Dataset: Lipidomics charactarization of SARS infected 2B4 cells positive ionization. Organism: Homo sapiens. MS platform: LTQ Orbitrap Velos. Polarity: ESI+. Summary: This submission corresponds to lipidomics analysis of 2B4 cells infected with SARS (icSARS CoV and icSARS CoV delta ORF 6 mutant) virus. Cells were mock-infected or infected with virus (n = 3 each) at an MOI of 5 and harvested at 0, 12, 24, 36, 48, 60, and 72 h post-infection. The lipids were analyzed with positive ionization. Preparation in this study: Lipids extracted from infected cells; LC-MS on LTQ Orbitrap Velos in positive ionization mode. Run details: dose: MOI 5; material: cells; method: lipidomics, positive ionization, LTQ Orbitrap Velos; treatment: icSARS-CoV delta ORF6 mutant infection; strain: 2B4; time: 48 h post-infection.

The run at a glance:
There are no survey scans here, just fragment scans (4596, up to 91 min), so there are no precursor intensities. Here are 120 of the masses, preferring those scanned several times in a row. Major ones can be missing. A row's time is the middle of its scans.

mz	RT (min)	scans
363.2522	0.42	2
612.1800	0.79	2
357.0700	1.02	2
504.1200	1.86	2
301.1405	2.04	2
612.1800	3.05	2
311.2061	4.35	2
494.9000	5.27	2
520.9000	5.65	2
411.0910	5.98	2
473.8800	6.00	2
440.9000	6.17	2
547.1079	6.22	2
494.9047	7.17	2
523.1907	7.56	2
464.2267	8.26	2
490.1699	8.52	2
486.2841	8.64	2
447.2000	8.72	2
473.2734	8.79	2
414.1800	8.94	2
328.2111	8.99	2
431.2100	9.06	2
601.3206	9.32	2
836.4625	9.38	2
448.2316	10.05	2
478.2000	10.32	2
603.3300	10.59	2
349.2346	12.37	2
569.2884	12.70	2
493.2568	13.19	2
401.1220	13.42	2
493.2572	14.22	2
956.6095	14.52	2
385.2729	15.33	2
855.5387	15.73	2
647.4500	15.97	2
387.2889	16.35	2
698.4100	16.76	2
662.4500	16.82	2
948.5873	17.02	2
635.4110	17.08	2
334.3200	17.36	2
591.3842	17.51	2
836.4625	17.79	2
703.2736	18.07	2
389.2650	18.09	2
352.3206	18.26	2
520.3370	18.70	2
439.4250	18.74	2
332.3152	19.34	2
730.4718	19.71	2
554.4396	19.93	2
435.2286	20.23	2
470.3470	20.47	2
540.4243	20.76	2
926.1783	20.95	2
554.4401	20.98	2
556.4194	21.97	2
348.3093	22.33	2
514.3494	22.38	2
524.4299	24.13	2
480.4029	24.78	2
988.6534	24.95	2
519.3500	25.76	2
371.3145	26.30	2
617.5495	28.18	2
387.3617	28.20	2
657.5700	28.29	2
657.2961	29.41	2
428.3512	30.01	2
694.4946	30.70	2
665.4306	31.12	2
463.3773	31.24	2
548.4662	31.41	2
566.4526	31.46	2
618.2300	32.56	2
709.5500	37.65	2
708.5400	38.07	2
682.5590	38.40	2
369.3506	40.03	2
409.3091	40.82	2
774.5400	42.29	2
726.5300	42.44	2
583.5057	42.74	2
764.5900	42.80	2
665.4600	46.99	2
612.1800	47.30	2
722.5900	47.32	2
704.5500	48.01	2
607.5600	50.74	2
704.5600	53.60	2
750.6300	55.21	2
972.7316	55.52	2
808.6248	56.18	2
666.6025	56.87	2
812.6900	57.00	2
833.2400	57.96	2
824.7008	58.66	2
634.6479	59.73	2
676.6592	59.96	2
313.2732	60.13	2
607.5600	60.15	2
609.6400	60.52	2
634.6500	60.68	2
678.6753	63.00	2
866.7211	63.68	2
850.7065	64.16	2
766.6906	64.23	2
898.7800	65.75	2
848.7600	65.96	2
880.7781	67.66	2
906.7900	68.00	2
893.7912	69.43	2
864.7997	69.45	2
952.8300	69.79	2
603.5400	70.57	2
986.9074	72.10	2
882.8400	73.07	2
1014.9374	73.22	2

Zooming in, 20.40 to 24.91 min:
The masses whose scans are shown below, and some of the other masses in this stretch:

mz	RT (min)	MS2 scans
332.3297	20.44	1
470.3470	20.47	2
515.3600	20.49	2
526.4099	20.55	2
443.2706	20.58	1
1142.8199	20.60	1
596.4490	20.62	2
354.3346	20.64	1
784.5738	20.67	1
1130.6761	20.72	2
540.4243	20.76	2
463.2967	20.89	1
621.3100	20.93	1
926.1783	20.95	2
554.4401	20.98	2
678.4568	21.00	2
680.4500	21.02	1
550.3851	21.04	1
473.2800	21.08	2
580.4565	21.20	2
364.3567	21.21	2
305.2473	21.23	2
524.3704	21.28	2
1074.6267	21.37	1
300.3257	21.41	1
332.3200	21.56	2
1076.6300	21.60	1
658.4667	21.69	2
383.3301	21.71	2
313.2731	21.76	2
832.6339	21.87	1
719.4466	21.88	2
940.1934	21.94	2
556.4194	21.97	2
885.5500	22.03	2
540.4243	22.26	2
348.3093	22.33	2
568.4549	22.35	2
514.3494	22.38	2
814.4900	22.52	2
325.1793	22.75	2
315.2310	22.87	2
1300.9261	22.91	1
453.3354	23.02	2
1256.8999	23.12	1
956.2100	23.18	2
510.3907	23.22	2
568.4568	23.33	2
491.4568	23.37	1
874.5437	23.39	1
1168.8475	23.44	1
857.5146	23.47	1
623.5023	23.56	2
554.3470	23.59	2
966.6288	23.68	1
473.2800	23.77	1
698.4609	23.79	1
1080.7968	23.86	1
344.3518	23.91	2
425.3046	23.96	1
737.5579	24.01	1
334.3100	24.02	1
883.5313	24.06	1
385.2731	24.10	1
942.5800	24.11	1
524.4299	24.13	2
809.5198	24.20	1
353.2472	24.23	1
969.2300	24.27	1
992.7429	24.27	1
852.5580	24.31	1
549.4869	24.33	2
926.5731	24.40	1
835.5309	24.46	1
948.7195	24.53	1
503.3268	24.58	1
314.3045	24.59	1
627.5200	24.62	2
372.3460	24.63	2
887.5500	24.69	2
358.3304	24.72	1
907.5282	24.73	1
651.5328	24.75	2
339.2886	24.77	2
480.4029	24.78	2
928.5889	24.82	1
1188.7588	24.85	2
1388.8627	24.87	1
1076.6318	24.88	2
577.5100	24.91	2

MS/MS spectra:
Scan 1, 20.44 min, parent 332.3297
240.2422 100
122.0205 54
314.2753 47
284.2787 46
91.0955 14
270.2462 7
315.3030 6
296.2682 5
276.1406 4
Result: Ion formula probably C23H42N+. A better scan would help confirm this. Some main peaks are unassigned, so the spectrum may be mixed.

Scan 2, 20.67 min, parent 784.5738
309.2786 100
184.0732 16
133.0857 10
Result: C40H82NO13+; most likely C40H78O13 as [M+NH4]+. No structure assigned.
Chance of each structure for C40H78O13 [M+NH4]+:
CCCCCCCCC=CCCCCCCCC(=O)OCCOCCOCCOCCOCCOCCOCCOCCOCCOCCOCCO (in silico), p=0.18
not listed, p=0.82
Annotated peaks:
133.0857 C6H13O3+
309.2786 C20H37O2+

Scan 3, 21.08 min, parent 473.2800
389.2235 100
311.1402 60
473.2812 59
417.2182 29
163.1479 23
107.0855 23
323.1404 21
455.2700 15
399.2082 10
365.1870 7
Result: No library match. Tentative formulas, best first: C28H42O4P+, score 0.51. If right, neutral C28H41O4P, [M+H]+. Assuming C28H42O4P+: assigned ions: 455.2700 C28H40O3P+, 417.2182 C24H34O4P+, 399.2082 C24H32O3P+, 389.2235 C23H34O3P+, 365.1870 C20H30O4P+, 323.1404 C17H24O4P+, 311.1402 C16H24O4P+, 163.1479 C12H19+, 107.0855 C8H11+. Precursor loses H2O to 455.2700, C4H8 to 417.2182.

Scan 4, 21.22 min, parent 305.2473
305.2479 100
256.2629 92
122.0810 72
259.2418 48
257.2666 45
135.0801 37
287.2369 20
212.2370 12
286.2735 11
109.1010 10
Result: C20H33O2+; most likely C20H32O2 as [M+H]+. No structure assigned.

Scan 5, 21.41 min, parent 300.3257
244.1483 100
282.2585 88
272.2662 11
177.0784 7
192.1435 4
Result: Ion formula probably C19H42NO+. A better scan would help confirm this. Some main peaks are unassigned, so the spectrum may be mixed.

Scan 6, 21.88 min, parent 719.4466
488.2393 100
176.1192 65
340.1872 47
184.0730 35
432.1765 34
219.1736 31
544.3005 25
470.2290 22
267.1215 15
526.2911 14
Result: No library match. Tentative formulas, best first: C39H63N2O10+, score 0.09.

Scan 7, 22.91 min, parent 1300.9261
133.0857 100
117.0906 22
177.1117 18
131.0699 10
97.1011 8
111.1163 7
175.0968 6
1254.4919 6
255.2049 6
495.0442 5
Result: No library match. Formula: undetermined. Low-mass fragments fit 133.0857 C6H13O3+, 111.1163 C8H15+, 97.1011 C7H13+. Possible markers: 133.0857 (polyethylene glycol unit).

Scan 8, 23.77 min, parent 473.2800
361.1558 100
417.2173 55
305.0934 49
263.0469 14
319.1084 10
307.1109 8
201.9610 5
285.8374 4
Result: C28H42O4P+; most likely C28H41O4P as [M+H]+. No structure assigned. Likely class: Organic phosphoric acids and derivatives.
Chance of each structure for C28H41O4P [M+H]+:
CC(C)(C)c1cc2c(c(C(C)(C)C)c1)OP(=O)(O)Oc1c-2cc(C(C)(C)C)cc1C(C)(C)C, p=0.49
not listed, p=0.51
Annotated peaks:
263.0469 C13H12O4P+
305.0934 C16H18O4P+
319.1084 C17H20O4P+
361.1558 C20H26O4P+
417.2173 C24H34O4P+ (loss of C4H8)

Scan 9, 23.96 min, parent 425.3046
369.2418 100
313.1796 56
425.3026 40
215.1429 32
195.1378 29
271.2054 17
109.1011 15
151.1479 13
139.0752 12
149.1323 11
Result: Ion formula C28H41O3+; adduct and structure open.
Annotated peaks:
109.1011 C8H13+
139.0752 C8H11O2+
149.1323 C11H17+
151.1479 C11H19+
195.1378 C12H19O2+
215.1429 C15H19O+
271.2054 C19H27O+
313.1796 C20H25O3+
369.2418 C24H33O3+ (loss of C4H8)
425.3026 precursor

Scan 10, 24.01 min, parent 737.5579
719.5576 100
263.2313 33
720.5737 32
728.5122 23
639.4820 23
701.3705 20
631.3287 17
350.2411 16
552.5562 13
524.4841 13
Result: Ion formula probably C42H78N2O6P+. A better scan would help confirm this.

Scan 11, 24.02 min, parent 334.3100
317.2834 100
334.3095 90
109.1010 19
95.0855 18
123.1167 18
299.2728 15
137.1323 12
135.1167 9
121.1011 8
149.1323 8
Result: Ion formula C22H40NO+; adduct and structure open.
Annotated peaks:
95.0855 C7H11+
109.1010 C8H13+
121.1011 C9H13+
123.1167 C9H15+
135.1167 C10H15+
137.1323 C10H17+
149.1323 C11H17+
299.2728 C22H35+ (loss of H2O + NH3)
317.2834 C22H37O+ (loss of NH3)
334.3095 precursor

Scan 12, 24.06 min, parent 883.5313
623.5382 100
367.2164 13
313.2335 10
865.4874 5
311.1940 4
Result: Likely the lipid PI 38:6 (C47H79O13P, [M+H]+). A better scan would help confirm this.

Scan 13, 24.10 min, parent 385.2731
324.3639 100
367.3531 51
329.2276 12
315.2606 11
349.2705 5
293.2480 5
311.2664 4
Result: Ion formula C25H37O3+; adduct and structure open. A better scan would help confirm this. Some main peaks are unassigned, so the spectrum may be mixed.

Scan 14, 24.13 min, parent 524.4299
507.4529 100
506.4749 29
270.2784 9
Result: Ion formula probably C31H58NO5+. A better scan would help confirm this. Some main peaks are unassigned, so the spectrum may be mixed.

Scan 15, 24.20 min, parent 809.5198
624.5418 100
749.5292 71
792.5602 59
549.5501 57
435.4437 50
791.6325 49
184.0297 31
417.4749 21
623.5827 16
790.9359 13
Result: Ion formula probably C41H78O13P+. A better scan would help confirm this.

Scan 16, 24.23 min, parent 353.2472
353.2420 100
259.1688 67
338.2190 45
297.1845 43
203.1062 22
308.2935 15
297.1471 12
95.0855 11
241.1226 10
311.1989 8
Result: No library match. Formula: undetermined. Precursor loses C4H8 to 297.1845. Low-mass fragments fit 95.0855 C7H11+.

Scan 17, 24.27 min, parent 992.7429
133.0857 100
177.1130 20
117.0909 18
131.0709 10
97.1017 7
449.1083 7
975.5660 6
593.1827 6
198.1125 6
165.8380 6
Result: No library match. Formula: undetermined. Low-mass fragments fit 131.0709 C6H11O3+, 117.0909 C6H13O2+, 97.1017 C7H13+.

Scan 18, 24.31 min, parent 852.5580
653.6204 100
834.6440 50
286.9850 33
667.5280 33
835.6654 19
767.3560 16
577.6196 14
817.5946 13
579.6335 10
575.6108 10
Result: Ion formula probably C43H83NO13P+. A better scan would help confirm this.

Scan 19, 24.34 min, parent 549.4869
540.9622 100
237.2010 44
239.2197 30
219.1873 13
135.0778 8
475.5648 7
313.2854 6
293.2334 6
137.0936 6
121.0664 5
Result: Ion formula C35H65O4+; adduct and structure open. A better scan would help confirm this. Some main peaks are unassigned, so the spectrum may be mixed.

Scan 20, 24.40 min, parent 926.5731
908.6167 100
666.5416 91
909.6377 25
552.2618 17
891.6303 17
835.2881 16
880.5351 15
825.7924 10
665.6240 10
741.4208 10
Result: Ion formula probably C49H85NO13P+. Another ion of the same compound would help confirm this.

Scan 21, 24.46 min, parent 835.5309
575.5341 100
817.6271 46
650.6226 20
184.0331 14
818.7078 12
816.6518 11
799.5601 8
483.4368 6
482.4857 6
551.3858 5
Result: Ion formula probably C48H76NaO10+.

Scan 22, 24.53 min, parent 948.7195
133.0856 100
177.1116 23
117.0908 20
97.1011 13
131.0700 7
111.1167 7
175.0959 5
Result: [M+NH4]+ of C48H98O16; a weak lead is CCCCCCCCCCCCCCCCCCOCCOCCOCCOCCOCCOCCOCCOCCOCCOCCOCCOCCOCCOCCOCCO or something close to it. Likely class: Organooxygen compounds.
Annotated peaks:
97.1011 C7H13+
111.1167 C8H15+
117.0908 C6H13O2+
131.0700 C6H11O3+
133.0856 C6H13O3+
175.0959 C8H15O4+
177.1116 C8H17O4+

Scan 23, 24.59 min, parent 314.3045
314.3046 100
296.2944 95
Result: C19H40NO2+; most likely C19H39NO2 as [M+H]+. No structure assigned.
Annotated peaks:
296.2944 C19H38NO+ (loss of H2O)
314.3046 precursor

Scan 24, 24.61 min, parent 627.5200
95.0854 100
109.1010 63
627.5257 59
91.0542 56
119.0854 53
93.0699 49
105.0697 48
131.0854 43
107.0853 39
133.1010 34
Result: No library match. Tentative formulas, best first: C37H71O7+, score 0.25. Low-mass fragments fit 133.1010 C10H13+, 131.0854 C10H11+, 119.0854 C9H11+, 109.1010 C8H13+, 107.0853 C8H11+, 105.0697 C8H9+, 95.0854 C7H11+, 93.0699 C7H9+, 91.0542 C7H7+. Possible markers: 91.0542 (benzyl or tropylium).

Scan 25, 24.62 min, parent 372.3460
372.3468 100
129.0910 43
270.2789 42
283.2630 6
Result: Ion formula probably C22H46NO3+.
Annotated peaks:
129.0910 C7H13O2+
270.2789 C17H36NO+
283.2630 C18H35O2+ (loss of C4H11NO)
372.3468 precursor

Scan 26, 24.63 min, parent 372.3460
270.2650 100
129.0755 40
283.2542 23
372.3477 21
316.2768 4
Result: Ion formula probably C22H46NO3+. A better scan would help confirm this. Some main peaks are unassigned, so the spectrum may be mixed.

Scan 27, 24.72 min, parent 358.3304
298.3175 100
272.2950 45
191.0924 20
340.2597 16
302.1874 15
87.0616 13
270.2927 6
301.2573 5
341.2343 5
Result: Ion formula probably C21H44NO3+. A better scan would help confirm this. Some main peaks are unassigned, so the spectrum may be mixed.

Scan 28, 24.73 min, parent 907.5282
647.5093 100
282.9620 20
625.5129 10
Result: Likely the lipid PI 40:8 (C49H79O13P, [M+H]+). A better scan would help confirm this.
Annotated peaks:
647.5093 C36H71O9+

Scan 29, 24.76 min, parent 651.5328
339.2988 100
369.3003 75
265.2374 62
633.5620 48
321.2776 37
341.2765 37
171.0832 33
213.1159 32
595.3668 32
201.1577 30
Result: Ion formula C43H71O4+; adduct and structure open. A better scan would help confirm this. Some main peaks are unassigned, so the spectrum may be mixed.

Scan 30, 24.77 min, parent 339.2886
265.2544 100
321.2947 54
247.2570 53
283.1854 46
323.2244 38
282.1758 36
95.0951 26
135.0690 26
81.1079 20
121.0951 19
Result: Ion formula C21H39O3+; adduct and structure open. A better scan would help confirm this. Some main peaks are unassigned, so the spectrum may be mixed.

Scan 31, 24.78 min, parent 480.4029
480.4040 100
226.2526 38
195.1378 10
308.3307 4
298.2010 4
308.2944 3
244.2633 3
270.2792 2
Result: Ion formula probably C29H54NO4+.
Annotated peaks:
195.1378 C12H19O2+
226.2526 C15H32N+
244.2633 C15H34NO+
270.2792 C17H36NO+
298.2010 C16H28NO4+
308.2944 C20H38NO+
308.3307 C21H42N+
480.4040 precursor

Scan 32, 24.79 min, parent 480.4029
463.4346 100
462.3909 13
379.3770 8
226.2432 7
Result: Ion formula probably C29H54NO4+. A better scan would help confirm this. Some main peaks are unassigned, so the spectrum may be mixed.

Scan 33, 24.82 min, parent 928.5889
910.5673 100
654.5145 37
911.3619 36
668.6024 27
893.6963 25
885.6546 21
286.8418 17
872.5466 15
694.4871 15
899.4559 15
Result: Ion formula probably C49H87NO13P+. A better scan would help confirm this.

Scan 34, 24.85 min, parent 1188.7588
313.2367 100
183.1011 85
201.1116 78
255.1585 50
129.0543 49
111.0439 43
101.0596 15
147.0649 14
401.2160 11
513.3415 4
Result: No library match. Formula: undetermined. Low-mass fragments fit 111.0439 C6H7O2+, 101.0596 C5H9O2+.

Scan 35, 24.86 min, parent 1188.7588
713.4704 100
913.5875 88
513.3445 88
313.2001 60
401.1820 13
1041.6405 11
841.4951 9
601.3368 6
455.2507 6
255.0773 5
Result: Ion formula probably C63H106N5O16+. A better scan would help confirm this.
Annotated peaks:
255.0773 C14H11N2O3+
313.2001 C17H29O5+
455.2507 C21H35N4O7+

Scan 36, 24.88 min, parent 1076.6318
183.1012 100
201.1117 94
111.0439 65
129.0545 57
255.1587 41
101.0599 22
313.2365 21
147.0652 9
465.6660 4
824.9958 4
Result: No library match. Formula: undetermined. Low-mass fragments fit 129.0545 C6H9O3+, 111.0439 C6H7O2+, 101.0599 C5H9O2+.

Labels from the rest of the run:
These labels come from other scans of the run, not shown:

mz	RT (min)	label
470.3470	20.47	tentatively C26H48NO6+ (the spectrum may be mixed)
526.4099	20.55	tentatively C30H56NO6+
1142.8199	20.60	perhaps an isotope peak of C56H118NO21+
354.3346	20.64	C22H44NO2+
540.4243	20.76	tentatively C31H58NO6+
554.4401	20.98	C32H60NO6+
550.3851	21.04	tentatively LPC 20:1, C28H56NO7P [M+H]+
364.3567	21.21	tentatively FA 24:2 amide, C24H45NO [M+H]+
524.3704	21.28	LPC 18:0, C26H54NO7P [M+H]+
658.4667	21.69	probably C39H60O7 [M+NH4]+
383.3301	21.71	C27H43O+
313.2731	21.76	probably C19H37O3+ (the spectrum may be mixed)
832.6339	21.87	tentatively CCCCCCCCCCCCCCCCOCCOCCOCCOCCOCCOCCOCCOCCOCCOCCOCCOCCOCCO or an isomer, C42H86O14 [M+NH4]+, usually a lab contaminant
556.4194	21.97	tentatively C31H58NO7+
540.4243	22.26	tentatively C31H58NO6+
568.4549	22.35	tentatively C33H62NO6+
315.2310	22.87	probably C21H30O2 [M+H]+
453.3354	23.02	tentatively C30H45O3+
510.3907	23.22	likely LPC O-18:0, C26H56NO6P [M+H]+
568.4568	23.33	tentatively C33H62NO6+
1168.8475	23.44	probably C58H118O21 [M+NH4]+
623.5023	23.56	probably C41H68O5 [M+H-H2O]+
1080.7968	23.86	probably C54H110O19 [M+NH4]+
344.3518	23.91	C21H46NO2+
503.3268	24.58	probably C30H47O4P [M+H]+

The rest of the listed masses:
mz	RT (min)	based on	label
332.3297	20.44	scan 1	tentatively C23H42N+ (the spectrum may be mixed)
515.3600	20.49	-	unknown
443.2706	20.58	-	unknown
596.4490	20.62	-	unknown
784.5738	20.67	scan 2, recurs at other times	probably C40H78O13 [M+NH4]+ (perhaps background, or a peak's tail)
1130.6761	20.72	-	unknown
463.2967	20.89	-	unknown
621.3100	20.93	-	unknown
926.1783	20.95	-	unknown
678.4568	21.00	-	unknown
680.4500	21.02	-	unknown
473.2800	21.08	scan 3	unknown
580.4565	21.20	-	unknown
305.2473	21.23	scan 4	probably C20H32O2 [M+H]+
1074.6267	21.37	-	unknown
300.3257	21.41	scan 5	tentatively C19H42NO+ (the spectrum may be mixed)
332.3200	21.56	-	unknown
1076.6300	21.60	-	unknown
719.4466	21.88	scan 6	unknown
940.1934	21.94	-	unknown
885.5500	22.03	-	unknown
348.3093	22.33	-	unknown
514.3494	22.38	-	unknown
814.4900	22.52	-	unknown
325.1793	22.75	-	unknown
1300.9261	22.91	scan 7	unknown
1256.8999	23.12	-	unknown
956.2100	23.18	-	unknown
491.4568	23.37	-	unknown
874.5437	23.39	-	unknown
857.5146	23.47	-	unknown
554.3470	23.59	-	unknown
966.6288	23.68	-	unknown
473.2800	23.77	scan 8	probably C28H41O4P [M+H]+
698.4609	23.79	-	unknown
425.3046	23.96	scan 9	C28H41O3+
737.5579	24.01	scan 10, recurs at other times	tentatively C42H78N2O6P+ (perhaps background, or a peak's tail)
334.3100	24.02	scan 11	C22H40NO+
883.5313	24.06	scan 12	likely PI 38:6, C47H79O13P [M+H]+
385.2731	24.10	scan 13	probably C25H37O3+ (the spectrum may be mixed)
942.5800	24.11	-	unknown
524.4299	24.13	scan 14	tentatively C31H58NO5+ (the spectrum may be mixed)
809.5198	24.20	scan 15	tentatively C41H78O13P+
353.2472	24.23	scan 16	unknown
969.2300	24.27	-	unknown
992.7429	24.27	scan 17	unknown
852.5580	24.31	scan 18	tentatively C43H83NO13P+
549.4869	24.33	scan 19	probably C35H65O4+ (the spectrum may be mixed)
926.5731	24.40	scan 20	tentatively C49H85NO13P+
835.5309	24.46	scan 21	tentatively C48H76NaO10+
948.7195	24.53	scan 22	tentatively CCCCCCCCCCCCCCCCCCOCCOCCOCCOCCOCCOCCOCCOCCOCCOCCOCCOCCOCCOCCOCCO or an isomer, C48H98O16 [M+NH4]+, usually a lab contaminant
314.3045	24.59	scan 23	probably C19H39NO2 [M+H]+
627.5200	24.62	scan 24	unknown
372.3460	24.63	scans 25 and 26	tentatively C22H46NO3+
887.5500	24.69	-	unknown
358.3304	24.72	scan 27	tentatively C21H44NO3+ (the spectrum may be mixed)
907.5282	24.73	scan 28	likely PI 40:8, C49H79O13P [M+H]+
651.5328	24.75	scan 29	probably C43H71O4+ (the spectrum may be mixed)
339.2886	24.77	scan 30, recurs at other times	probably C21H39O3+ (the spectrum may be mixed) (perhaps background, or a peak's tail)
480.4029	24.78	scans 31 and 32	tentatively C29H54NO4+
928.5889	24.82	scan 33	tentatively C49H87NO13P+
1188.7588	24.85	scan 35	tentatively C63H106N5O16+
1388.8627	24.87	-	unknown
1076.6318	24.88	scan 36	unknown
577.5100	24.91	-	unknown